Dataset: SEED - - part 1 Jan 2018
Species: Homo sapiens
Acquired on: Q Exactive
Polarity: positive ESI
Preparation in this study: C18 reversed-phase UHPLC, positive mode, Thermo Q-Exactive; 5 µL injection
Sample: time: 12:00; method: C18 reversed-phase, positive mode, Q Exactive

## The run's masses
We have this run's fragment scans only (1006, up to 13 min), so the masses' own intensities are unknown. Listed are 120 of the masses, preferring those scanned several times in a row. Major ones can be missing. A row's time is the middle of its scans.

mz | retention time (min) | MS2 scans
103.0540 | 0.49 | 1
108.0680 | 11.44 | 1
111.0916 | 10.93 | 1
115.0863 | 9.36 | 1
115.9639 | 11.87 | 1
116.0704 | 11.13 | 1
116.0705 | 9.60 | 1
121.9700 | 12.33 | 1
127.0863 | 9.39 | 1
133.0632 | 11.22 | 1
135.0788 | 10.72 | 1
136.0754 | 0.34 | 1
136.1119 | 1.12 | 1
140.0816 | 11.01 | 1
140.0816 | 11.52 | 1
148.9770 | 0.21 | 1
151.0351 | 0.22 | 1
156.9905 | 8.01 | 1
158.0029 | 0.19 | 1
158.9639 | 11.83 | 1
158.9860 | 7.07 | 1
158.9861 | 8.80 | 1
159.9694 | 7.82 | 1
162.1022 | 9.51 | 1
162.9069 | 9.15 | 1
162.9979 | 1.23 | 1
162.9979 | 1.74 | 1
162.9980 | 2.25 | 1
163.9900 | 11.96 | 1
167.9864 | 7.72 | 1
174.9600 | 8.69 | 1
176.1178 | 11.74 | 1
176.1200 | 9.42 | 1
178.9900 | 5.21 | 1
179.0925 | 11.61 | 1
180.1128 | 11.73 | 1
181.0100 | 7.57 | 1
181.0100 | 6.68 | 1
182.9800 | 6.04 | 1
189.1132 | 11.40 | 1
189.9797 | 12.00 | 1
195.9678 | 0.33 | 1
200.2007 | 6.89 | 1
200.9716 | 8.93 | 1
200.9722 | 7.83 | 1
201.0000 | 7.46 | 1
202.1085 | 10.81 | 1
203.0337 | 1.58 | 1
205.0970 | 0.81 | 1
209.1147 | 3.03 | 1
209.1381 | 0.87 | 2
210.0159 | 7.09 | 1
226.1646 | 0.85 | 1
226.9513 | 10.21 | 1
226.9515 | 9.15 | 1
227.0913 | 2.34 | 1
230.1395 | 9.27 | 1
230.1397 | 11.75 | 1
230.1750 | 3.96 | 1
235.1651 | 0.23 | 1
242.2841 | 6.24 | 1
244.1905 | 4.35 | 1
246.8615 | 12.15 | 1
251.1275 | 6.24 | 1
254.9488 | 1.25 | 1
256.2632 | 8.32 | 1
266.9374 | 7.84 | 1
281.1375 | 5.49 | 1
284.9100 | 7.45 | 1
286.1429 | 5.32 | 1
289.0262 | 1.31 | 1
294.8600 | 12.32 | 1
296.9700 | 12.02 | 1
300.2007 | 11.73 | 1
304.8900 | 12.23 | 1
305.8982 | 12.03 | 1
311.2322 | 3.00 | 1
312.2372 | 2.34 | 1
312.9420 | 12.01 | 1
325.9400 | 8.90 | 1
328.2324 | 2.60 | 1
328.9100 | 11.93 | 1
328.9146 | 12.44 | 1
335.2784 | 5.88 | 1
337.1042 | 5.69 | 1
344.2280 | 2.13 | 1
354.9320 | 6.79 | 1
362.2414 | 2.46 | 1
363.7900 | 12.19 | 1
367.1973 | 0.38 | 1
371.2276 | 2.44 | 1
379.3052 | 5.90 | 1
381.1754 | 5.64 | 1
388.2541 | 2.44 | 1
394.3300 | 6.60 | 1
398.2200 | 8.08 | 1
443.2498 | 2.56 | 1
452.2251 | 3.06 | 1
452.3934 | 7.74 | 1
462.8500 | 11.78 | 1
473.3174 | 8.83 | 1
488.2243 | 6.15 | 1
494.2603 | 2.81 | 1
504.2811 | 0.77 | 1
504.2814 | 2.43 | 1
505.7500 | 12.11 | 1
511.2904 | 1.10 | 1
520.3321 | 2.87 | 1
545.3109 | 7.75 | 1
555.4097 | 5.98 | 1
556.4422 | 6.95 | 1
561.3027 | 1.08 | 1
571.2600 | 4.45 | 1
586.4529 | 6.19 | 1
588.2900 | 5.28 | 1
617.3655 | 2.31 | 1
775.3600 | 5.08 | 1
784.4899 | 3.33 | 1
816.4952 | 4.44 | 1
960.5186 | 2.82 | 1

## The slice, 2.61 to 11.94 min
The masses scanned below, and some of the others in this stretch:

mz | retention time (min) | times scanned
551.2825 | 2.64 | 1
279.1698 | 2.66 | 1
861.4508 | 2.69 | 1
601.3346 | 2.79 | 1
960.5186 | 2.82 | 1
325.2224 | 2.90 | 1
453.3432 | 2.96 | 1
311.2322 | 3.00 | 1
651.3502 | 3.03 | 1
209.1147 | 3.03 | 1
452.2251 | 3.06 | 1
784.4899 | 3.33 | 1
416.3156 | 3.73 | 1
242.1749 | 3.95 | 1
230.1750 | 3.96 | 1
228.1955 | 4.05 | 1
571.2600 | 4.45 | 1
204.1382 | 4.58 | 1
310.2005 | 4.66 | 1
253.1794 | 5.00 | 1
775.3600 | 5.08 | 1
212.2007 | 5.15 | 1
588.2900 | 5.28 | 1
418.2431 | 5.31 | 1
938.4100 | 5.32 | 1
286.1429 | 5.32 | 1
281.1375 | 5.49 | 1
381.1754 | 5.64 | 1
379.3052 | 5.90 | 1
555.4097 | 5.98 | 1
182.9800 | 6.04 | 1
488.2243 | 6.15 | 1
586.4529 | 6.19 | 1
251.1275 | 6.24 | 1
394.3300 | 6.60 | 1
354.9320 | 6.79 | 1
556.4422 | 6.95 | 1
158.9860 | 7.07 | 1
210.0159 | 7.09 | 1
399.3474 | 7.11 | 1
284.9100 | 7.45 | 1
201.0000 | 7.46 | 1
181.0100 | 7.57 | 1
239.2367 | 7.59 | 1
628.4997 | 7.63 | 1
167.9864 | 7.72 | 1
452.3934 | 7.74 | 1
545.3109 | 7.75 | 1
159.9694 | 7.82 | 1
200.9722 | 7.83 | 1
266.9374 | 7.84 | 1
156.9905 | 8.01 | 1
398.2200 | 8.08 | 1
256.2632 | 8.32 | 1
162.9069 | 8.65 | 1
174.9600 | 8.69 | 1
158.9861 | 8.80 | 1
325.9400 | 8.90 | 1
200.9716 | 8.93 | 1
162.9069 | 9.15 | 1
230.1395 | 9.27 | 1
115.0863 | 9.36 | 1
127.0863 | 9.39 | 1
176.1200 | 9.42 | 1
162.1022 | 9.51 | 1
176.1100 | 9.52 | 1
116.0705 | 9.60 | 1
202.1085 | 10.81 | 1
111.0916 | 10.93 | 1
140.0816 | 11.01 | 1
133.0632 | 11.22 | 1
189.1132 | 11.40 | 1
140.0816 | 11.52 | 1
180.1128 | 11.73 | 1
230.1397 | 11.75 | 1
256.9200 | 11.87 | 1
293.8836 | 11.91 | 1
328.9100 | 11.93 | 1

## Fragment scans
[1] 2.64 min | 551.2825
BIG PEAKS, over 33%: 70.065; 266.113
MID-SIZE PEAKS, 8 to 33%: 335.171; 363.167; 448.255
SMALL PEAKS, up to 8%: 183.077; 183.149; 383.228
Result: Ion C25H39N6O8+, likely [M+H]+ of C25H38N6O8; structure open.
Fragment ions: 448.255 C22H34N5O5+ | 363.167 C17H23N4O5+ | 335.171 C16H23N4O4+ | 266.113 C12H16N3O4+ | 183.149 C10H19N2O+ | 70.065 C4H8N+

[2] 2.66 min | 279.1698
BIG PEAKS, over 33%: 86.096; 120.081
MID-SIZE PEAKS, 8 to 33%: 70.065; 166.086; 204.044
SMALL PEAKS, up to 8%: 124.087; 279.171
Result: Ion C15H23N2O3+, likely [M+H]+ of C15H22N2O3; structure open. Class: Carboxylic acids and derivatives.
Ranked candidates for C15H22N2O3 [M+H]+: H-Ile-Phe, CCC(C)C(N)C(=O)NC(Cc1ccccc1)C(=O)O 16% | H-Leu-Phe-OH, CC(C)CC(N)C(=O)NC(Cc1ccccc1)C(=O)O 12% | other 72%
Fragment ions: 279.171 C15H23N2O3+ (precursor) | 166.086 C9H12NO2+ | 120.081 C8H10N+ | 86.096 C5H12N+ | 70.065 C4H8N+

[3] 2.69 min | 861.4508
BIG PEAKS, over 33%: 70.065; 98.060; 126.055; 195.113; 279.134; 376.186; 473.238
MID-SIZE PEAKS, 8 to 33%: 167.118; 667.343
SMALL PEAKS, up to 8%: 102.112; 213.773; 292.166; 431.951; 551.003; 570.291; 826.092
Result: Ion C44H61N8O10+, likely [M+H]+ of C44H60N8O10; structure open.
Ranked candidates for C44H60N8O10 [M+H]+: O=C(O)C(Cc1ccc(O)cc1)NC(=O)C1CCCN1C(=O)C1CCCN1C(=O)C1CCCN1C(=O)C1CCCN1C(=O)C1CCCN1C(=O)C1CCCN1C(=O)C1CCCN1 (in silico) 22% | other 78%
Fragment ions: 570.291 C29H40N5O7+ | 376.186 C19H26N3O5+ | 292.166 C15H22N3O3+ | 279.134 C14H19N2O4+ | 195.113 C10H15N2O2+ | 167.118 C9H15N2O+ | 126.055 C6H8NO2+ | 98.060 C5H8NO+ | 70.065 C4H8N+

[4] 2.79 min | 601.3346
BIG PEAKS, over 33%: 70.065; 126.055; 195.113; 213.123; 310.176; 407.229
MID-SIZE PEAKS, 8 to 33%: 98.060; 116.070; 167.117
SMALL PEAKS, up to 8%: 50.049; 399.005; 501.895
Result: Ion C30H45N6O7+, likely [M+H]+ of C30H44N6O7; structure open.
Ranked candidates for C30H44N6O7 [M+H]+: O=C(O)C1CCCN1C(=O)C1CCCN1C(=O)C1CCCN1C(=O)C1CCCN1C(=O)C1CCCN1C(=O)C1CCCN1 57% | other 43%
Fragment ions: 407.229 C20H31N4O5+ | 310.176 C15H24N3O4+ | 213.123 C10H17N2O3+ | 195.113 C10H15N2O2+ | 167.117 C9H15N2O+ | 126.055 C6H8NO2+ | 116.070 C5H10NO2+ | 98.060 C5H8NO+ | 70.065 C4H8N+

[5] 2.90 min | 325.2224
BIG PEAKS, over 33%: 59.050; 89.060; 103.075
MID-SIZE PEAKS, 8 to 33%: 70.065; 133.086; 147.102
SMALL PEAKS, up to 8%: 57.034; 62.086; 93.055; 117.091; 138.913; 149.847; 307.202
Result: Low-mass fragments fit 147.102 C7H15O3+, 133.086 C6H13O3+, 103.075 C5H11O2+, 89.060 C4H9O2+, 70.065 C4H8N+, 59.050 C3H7O+. Possible markers: 133.086 (polyethylene glycol unit), 89.060 (polyethylene glycol unit), 70.065 (proline immonium).

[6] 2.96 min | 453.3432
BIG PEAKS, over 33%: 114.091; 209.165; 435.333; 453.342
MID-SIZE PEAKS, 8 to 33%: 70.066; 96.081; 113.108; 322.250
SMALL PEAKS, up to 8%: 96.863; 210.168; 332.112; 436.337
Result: The ion is C24H45N4O4+. Class: Lactams.
Fragment ions: 453.342 C24H45N4O4+ (precursor) | 435.333 C24H43N4O3+ (loss of H2O) | 322.250 C20H34O3+• | 209.165 C12H21N2O+ | 114.091 C6H12NO+ | 113.108 C6H13N2+ | 96.081 C6H10N+ | 70.066 C4H8N+

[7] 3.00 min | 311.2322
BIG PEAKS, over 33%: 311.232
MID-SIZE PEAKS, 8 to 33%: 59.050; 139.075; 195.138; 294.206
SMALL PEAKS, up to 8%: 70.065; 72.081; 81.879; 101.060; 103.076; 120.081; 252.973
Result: Tentative composition C17H31N2O3+.
Fragment ions: 311.232 C17H31N2O3+ (precursor) | 294.206 C17H28NO3+ (loss of NH3) | 195.138 C12H19O2+ | 139.075 C8H11O2+ | 120.081 C8H10N+ | 103.076 C5H11O2+ | 101.060 C5H9O2+ | 72.081 C4H10N+ | 70.065 C4H8N+ | 59.050 C3H7O+

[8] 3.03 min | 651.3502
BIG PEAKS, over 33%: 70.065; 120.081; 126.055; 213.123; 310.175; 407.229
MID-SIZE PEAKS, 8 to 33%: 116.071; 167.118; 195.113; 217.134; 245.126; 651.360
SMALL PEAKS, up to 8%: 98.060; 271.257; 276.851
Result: Ion C34H47N6O7+, likely [M+H]+ of C34H46N6O7; structure open.
Ranked candidates for C34H46N6O7 [M+H]+: NC(Cc1ccccc1)C(=O)N1CCCC1C(=O)N1CCCC1C(=O)N1CCCC1C(=O)N1CCCC1C(=O)N1CCCC1C(=O)O (in silico) 15% | other 85%
Fragment ions: 407.229 C20H31N4O5+ | 310.175 C15H24N3O4+ | 217.134 C13H17N2O+ | 213.123 C10H17N2O3+ | 195.113 C10H15N2O2+ | 167.118 C9H15N2O+ | 126.055 C6H8NO2+ | 120.081 C8H10N+ | 116.071 C5H10NO2+ | 98.060 C5H8NO+ | 70.065 C4H8N+

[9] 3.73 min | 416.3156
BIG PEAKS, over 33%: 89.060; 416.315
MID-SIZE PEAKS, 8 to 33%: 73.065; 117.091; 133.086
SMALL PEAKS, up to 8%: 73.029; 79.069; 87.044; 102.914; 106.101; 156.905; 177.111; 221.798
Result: Low-mass fragments fit 133.086 C6H13O3+, 117.091 C6H13O2+, 89.060 C4H9O2+, 87.044 C4H7O2+, 73.065 C4H9O+, 73.029 C3H5O2+. Possible markers: 133.086 (polyethylene glycol unit), 89.060 (polyethylene glycol unit).

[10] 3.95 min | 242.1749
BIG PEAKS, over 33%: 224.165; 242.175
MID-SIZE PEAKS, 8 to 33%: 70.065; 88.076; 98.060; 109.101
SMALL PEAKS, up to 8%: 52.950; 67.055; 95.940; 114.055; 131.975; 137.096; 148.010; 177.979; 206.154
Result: The ion is C13H24NO3+.
Fragment ions: 242.175 C13H24NO3+ (precursor) | 224.165 C13H22NO2+ (loss of H2O) | 206.154 C13H20NO+ (loss of 2 H2O) | 137.096 C9H13O+ | 114.055 C5H8NO2+ | 109.101 C8H13+ | 98.060 C5H8NO+ | 88.076 C4H10NO+ | 70.065 C4H8N+ | 67.055 C5H7+

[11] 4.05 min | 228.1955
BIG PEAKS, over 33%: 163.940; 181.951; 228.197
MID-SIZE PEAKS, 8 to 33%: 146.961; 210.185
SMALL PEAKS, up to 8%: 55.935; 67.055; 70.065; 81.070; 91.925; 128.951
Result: The ion is C13H26NO2+. A better scan would help confirm this.

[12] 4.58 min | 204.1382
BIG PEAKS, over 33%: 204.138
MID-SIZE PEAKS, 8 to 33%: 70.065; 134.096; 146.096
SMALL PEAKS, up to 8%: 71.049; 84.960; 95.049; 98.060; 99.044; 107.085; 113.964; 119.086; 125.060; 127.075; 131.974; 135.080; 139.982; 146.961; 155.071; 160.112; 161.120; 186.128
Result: Tentative composition C13H18NO+.
Fragment ions: 204.138 C13H18NO+ (precursor) | 186.128 C13H16N+ (loss of H2O) | 161.120 C11H15N+• | 160.112 C11H14N+ (loss of C2H4O) | 146.096 C10H12N+ (loss of C3H6O) | 135.080 C9H11O+ (loss of C4H7N) | 134.096 C9H12N+ (loss of C4H6O) | 119.086 C9H11+ (loss of C4H7NO) | 107.085 C8H11+ (loss of C5H7NO) | 98.060 C5H8NO+ | 95.049 C6H7O+ | 71.049 C4H7O+ | 70.065 C4H8N+

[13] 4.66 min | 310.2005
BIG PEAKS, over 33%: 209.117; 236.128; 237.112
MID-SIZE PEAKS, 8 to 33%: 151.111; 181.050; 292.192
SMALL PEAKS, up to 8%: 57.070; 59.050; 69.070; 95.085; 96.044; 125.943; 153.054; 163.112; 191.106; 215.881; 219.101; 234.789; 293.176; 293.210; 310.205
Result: Tentative composition C17H28NO4+.
Fragment ions: 310.205 C17H28NO4+ (precursor) | 292.192 C17H26NO3+ (loss of H2O) | 237.112 C13H17O4+ (loss of C4H11N) | 236.128 C13H18NO3+ (loss of C4H10O) | 209.117 C12H17O3+ | 191.106 C12H15O2+ | 181.050 C9H9O4+ | 163.112 C11H15O+ | 153.054 C8H9O3+ | 151.111 C10H15O+ | 96.044 C5H6NO+ | 95.085 C7H11+ | 59.050 C3H7O+ | 57.070 C4H9+

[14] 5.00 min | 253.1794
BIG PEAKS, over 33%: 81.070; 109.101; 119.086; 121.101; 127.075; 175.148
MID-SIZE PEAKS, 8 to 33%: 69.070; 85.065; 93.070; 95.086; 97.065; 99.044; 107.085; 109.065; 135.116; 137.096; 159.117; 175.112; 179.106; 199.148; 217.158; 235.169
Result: Ion C15H25O3+, likely [M+H]+ of C15H24O3; structure open.
Ranked candidates for C15H24O3 [M+H]+: tricinonoic acid, C=C(C=CC(CCC(C)=O)C(C)C)CCC(=O)O 15% | 7-methylidene-10-oxo-4-propan-2-ylundec-5-enoic acid, C=C(C=CC(CCC(=O)O)C(C)C)CCC(C)=O 8% | other 77%
Fragment ions: 235.169 C15H23O2+ (loss of H2O) | 217.158 C15H21O+ (loss of 2 H2O) | 199.148 C15H19+ (loss of 3 H2O) | 179.106 C11H15O2+ (loss of C4H10O) | 175.148 C13H19+ (loss of C2H6O3) | 175.112 C12H15O+ | 159.117 C12H15+ | 137.096 C9H13O+ | 135.116 C10H15+ | 127.075 C7H11O2+ | 121.101 C9H13+ | 119.086 C9H11+ | 109.101 C8H13+ | 109.065 C7H9O+ | 107.085 C8H11+ | 99.044 C5H7O2+ | 97.065 C6H9O+ | 95.086 C7H11+ | 93.070 C7H9+ | 85.065 C5H9O+ | 81.070 C6H9+ | 69.070 C5H9+

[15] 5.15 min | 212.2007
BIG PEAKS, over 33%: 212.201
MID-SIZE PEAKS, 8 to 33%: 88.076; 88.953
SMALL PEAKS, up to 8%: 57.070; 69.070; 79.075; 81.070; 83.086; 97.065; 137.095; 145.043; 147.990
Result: Ion C13H26NO+, likely [M+H]+ of C13H25NO; structure open.
Ranked candidates for C13H25NO [M+H]+: N-Ethyl-4-menthane-3-carboxamide, CCNC(=O)C1CC(C)CCC1C(C)C 11% | other 89%
Fragment ions: 212.201 C13H26NO+ (precursor) | 97.065 C6H9O+ | 88.076 C4H10NO+ | 83.086 C6H11+ | 81.070 C6H9+ | 69.070 C5H9+ | 57.070 C4H9+

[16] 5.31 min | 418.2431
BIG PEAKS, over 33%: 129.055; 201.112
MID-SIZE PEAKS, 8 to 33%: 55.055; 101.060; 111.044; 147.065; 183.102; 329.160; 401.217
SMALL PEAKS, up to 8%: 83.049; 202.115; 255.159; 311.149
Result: The ion is C20H36NO8+.
Fragment ions: 401.217 C20H33O8+ (loss of NH3) | 329.160 C16H25O7+ (loss of C4H11NO) | 201.112 C10H17O4+ | 183.102 C10H15O3+ | 147.065 C6H11O4+ | 129.055 C6H9O3+ | 111.044 C6H7O2+ | 101.060 C5H9O2+ | 55.055 C4H7+

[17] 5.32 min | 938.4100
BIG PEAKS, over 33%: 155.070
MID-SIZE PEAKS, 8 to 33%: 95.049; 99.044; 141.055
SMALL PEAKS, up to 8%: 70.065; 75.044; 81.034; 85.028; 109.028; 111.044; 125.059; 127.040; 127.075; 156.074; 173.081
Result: Low-mass fragments fit 155.070 C8H11O3+, 141.055 C7H9O3+, 99.044 C5H7O2+, 95.049 C6H7O+.

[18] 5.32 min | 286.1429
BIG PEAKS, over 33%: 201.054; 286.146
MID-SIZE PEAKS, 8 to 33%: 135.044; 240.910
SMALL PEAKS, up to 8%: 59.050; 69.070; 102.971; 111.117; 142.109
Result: Candidate ion formulas, none certain: C17H20NO3+, score 0.79. If right, neutral C17H19NO3, [M+H]+. If C17H20NO3+: assigned product ions: 201.054 C12H9O3+, 135.044 C8H7O2+, 111.117 C8H15+, 69.070 C5H9+, 59.050 C3H7O+.

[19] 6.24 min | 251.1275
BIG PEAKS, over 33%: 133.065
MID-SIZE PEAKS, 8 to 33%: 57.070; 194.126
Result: Ion C14H19O4+, likely [M+H]+ of C14H18O4; structure open. Class: Benzene and substituted derivatives.
Fragment ions: 133.065 C9H9O+ | 57.070 C4H9+

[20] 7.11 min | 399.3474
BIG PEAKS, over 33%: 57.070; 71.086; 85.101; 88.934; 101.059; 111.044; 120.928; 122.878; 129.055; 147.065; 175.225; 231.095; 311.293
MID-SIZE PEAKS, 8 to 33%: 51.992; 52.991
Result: Ion C24H47O4+, likely [M+H]+ of C24H46O4; structure open. Class: Fatty Acyls.
Ranked candidates for C24H46O4 [M+H]+: bis(7-methyloctyl) hexanedioate, CC(C)CCCCCCOC(=O)CCCCC(=O)OCCCCCCC(C)C 16% | dinonyl hexanedioate, CCCCCCCCCOC(=O)CCCCC(=O)OCCCCCCCCC 3% | other 81%
Fragment ions: 147.065 C6H11O4+ | 129.055 C6H9O3+ | 111.044 C6H7O2+ | 101.059 C5H9O2+ | 85.101 C6H13+ | 71.086 C5H11+ | 57.070 C4H9+

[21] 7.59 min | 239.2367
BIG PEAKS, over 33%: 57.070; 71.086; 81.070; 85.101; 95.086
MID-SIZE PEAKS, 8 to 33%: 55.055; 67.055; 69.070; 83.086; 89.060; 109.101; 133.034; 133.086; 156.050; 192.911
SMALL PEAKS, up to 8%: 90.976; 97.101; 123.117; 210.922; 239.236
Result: The ion is C16H31O+. Class: Fatty Acyls.
Fragment ions: 239.236 C16H31O+ (precursor) | 123.117 C9H15+ | 109.101 C8H13+ | 97.101 C7H13+ | 95.086 C7H11+ | 85.101 C6H13+ | 83.086 C6H11+ | 81.070 C6H9+ | 71.086 C5H11+ | 69.070 C5H9+ | 67.055 C5H7+ | 57.070 C4H9+ | 55.055 C4H7+

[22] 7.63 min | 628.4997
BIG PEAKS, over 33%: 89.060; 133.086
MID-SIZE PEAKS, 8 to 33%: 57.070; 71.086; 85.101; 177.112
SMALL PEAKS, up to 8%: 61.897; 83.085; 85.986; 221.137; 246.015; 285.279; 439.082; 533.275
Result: Level 3: related to the [M+NH4]+ ion of Polidocanol, CCCCCCCCCCCCOCCOCCOCCOCCOCCOCCOCCOCCOCCO, with +C2H4 (+28.0313 Da). (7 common, 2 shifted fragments) Ion C32H70NO10+, neutral C32H66O10. Probably C2H4 more (chain two carbons longer, or two methyls); the site is not known. The scaffold is a hypothesis.
Fragment ions: 285.279 C18H37O2+ | 177.112 C8H17O4+ | 133.086 C6H13O3+ | 89.060 C4H9O2+ | 85.101 C6H13+ | 83.085 C6H11+ | 71.086 C5H11+ | 57.070 C4H9+

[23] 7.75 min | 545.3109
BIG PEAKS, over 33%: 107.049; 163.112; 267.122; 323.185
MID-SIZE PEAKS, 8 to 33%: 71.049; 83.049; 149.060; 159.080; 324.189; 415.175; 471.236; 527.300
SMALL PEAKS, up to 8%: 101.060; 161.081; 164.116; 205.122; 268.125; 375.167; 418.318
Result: The ion is C31H45O8+. Class: Benzene and substituted derivatives.
Fragment ions: 527.300 C31H43O7+ (loss of H2O) | 471.236 C27H35O7+ (loss of C4H10O) | 415.175 C23H27O7+ | 323.185 C18H27O5+ | 267.122 C14H19O5+ | 163.112 C11H15O+ | 161.081 C7H13O4+ | 159.080 C11H11O+ | 149.060 C9H9O2+ | 107.049 C7H7O+ | 101.060 C5H9O2+ | 83.049 C5H7O+ | 71.049 C4H7O+

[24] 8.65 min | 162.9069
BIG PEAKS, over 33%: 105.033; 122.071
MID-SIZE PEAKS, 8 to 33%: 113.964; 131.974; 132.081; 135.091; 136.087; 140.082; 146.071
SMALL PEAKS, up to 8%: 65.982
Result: Reads as inorganic or metal-containing ion. A better scan would help confirm this.

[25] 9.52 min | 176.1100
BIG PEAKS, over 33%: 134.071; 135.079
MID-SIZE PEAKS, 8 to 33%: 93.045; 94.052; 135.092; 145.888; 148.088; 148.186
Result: Unknown.

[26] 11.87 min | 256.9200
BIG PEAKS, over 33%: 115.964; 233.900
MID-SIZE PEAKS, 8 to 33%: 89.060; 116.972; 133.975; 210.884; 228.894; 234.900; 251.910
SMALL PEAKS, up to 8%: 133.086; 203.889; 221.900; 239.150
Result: Reads as inorganic or metal-containing ion.

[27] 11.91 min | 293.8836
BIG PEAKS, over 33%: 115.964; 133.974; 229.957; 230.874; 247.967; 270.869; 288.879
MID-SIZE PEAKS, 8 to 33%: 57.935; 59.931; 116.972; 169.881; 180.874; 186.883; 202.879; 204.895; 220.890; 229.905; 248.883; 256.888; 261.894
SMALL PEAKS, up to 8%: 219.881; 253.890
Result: Reads as inorganic or metal-containing ion.

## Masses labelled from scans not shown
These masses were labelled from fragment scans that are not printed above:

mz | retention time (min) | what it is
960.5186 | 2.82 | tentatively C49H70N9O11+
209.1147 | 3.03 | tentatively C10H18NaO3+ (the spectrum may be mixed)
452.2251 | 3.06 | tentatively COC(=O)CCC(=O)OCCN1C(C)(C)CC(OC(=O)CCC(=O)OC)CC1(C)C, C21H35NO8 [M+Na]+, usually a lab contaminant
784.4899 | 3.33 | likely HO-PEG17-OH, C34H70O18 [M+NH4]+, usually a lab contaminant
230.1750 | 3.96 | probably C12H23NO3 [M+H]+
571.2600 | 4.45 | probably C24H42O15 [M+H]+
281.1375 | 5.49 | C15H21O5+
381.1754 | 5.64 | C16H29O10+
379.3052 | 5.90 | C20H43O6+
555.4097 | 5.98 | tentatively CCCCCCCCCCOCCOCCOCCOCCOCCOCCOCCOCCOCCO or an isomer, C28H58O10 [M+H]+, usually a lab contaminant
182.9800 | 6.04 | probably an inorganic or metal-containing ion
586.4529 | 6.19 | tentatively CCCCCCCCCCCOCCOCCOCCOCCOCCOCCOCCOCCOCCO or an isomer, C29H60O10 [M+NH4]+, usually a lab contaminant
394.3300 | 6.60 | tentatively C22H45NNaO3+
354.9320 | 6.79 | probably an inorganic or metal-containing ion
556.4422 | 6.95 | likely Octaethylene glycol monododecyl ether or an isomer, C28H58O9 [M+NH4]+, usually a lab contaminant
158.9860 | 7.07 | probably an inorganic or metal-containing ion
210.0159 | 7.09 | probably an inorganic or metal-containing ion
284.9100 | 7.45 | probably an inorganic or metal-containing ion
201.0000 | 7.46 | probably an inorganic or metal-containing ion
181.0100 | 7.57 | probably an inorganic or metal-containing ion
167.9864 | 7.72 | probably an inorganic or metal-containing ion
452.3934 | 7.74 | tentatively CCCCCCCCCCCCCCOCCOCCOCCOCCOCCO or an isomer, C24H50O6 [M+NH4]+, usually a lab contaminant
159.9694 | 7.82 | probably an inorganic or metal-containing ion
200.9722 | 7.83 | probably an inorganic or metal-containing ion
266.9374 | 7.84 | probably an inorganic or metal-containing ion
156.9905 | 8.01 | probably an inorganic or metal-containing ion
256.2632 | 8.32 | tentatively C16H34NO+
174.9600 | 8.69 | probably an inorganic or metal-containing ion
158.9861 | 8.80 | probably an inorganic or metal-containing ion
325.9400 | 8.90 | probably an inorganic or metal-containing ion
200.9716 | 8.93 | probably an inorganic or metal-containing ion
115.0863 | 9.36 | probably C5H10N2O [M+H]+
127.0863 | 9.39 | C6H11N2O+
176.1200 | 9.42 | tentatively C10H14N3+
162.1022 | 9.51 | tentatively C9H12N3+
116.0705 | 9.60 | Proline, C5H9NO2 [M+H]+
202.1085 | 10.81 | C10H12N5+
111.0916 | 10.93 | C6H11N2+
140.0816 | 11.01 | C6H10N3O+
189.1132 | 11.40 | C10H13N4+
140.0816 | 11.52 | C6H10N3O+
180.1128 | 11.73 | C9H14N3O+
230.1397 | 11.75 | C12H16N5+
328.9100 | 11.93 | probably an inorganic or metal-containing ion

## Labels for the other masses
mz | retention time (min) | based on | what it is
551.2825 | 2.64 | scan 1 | probably C25H38N6O8 [M+H]+
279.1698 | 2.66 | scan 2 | probably C15H22N2O3 [M+H]+
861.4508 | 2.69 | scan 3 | probably C44H60N8O10 [M+H]+
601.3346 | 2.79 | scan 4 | probably C30H44N6O7 [M+H]+
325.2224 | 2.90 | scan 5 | unknown
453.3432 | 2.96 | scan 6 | C24H45N4O4+
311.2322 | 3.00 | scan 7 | tentatively C17H31N2O3+
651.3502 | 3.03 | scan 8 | probably C34H46N6O7 [M+H]+
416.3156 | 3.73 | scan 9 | unknown
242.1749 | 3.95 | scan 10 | C13H24NO3+
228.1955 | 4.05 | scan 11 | probably C13H26NO2+
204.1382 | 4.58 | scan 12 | tentatively C13H18NO+
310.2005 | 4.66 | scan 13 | tentatively C17H28NO4+
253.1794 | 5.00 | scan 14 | probably C15H24O3 [M+H]+
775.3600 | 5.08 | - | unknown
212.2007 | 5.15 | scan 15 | probably C13H25NO [M+H]+
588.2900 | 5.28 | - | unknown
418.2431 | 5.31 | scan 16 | C20H36NO8+
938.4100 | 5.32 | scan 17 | unknown
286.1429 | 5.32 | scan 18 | unknown
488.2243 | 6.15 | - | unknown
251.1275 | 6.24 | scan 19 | probably C14H18O4 [M+H]+
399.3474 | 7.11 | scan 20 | probably C24H46O4 [M+H]+
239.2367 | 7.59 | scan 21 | C16H31O+
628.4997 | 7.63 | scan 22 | probably C32H66O10 [M+NH4]+
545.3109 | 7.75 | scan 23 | C31H45O8+
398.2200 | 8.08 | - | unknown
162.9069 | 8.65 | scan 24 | probably an inorganic or metal-containing ion
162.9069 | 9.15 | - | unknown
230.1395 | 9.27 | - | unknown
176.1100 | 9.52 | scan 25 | unknown
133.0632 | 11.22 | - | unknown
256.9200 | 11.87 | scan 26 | probably an inorganic or metal-containing ion
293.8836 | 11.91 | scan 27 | probably an inorganic or metal-containing ion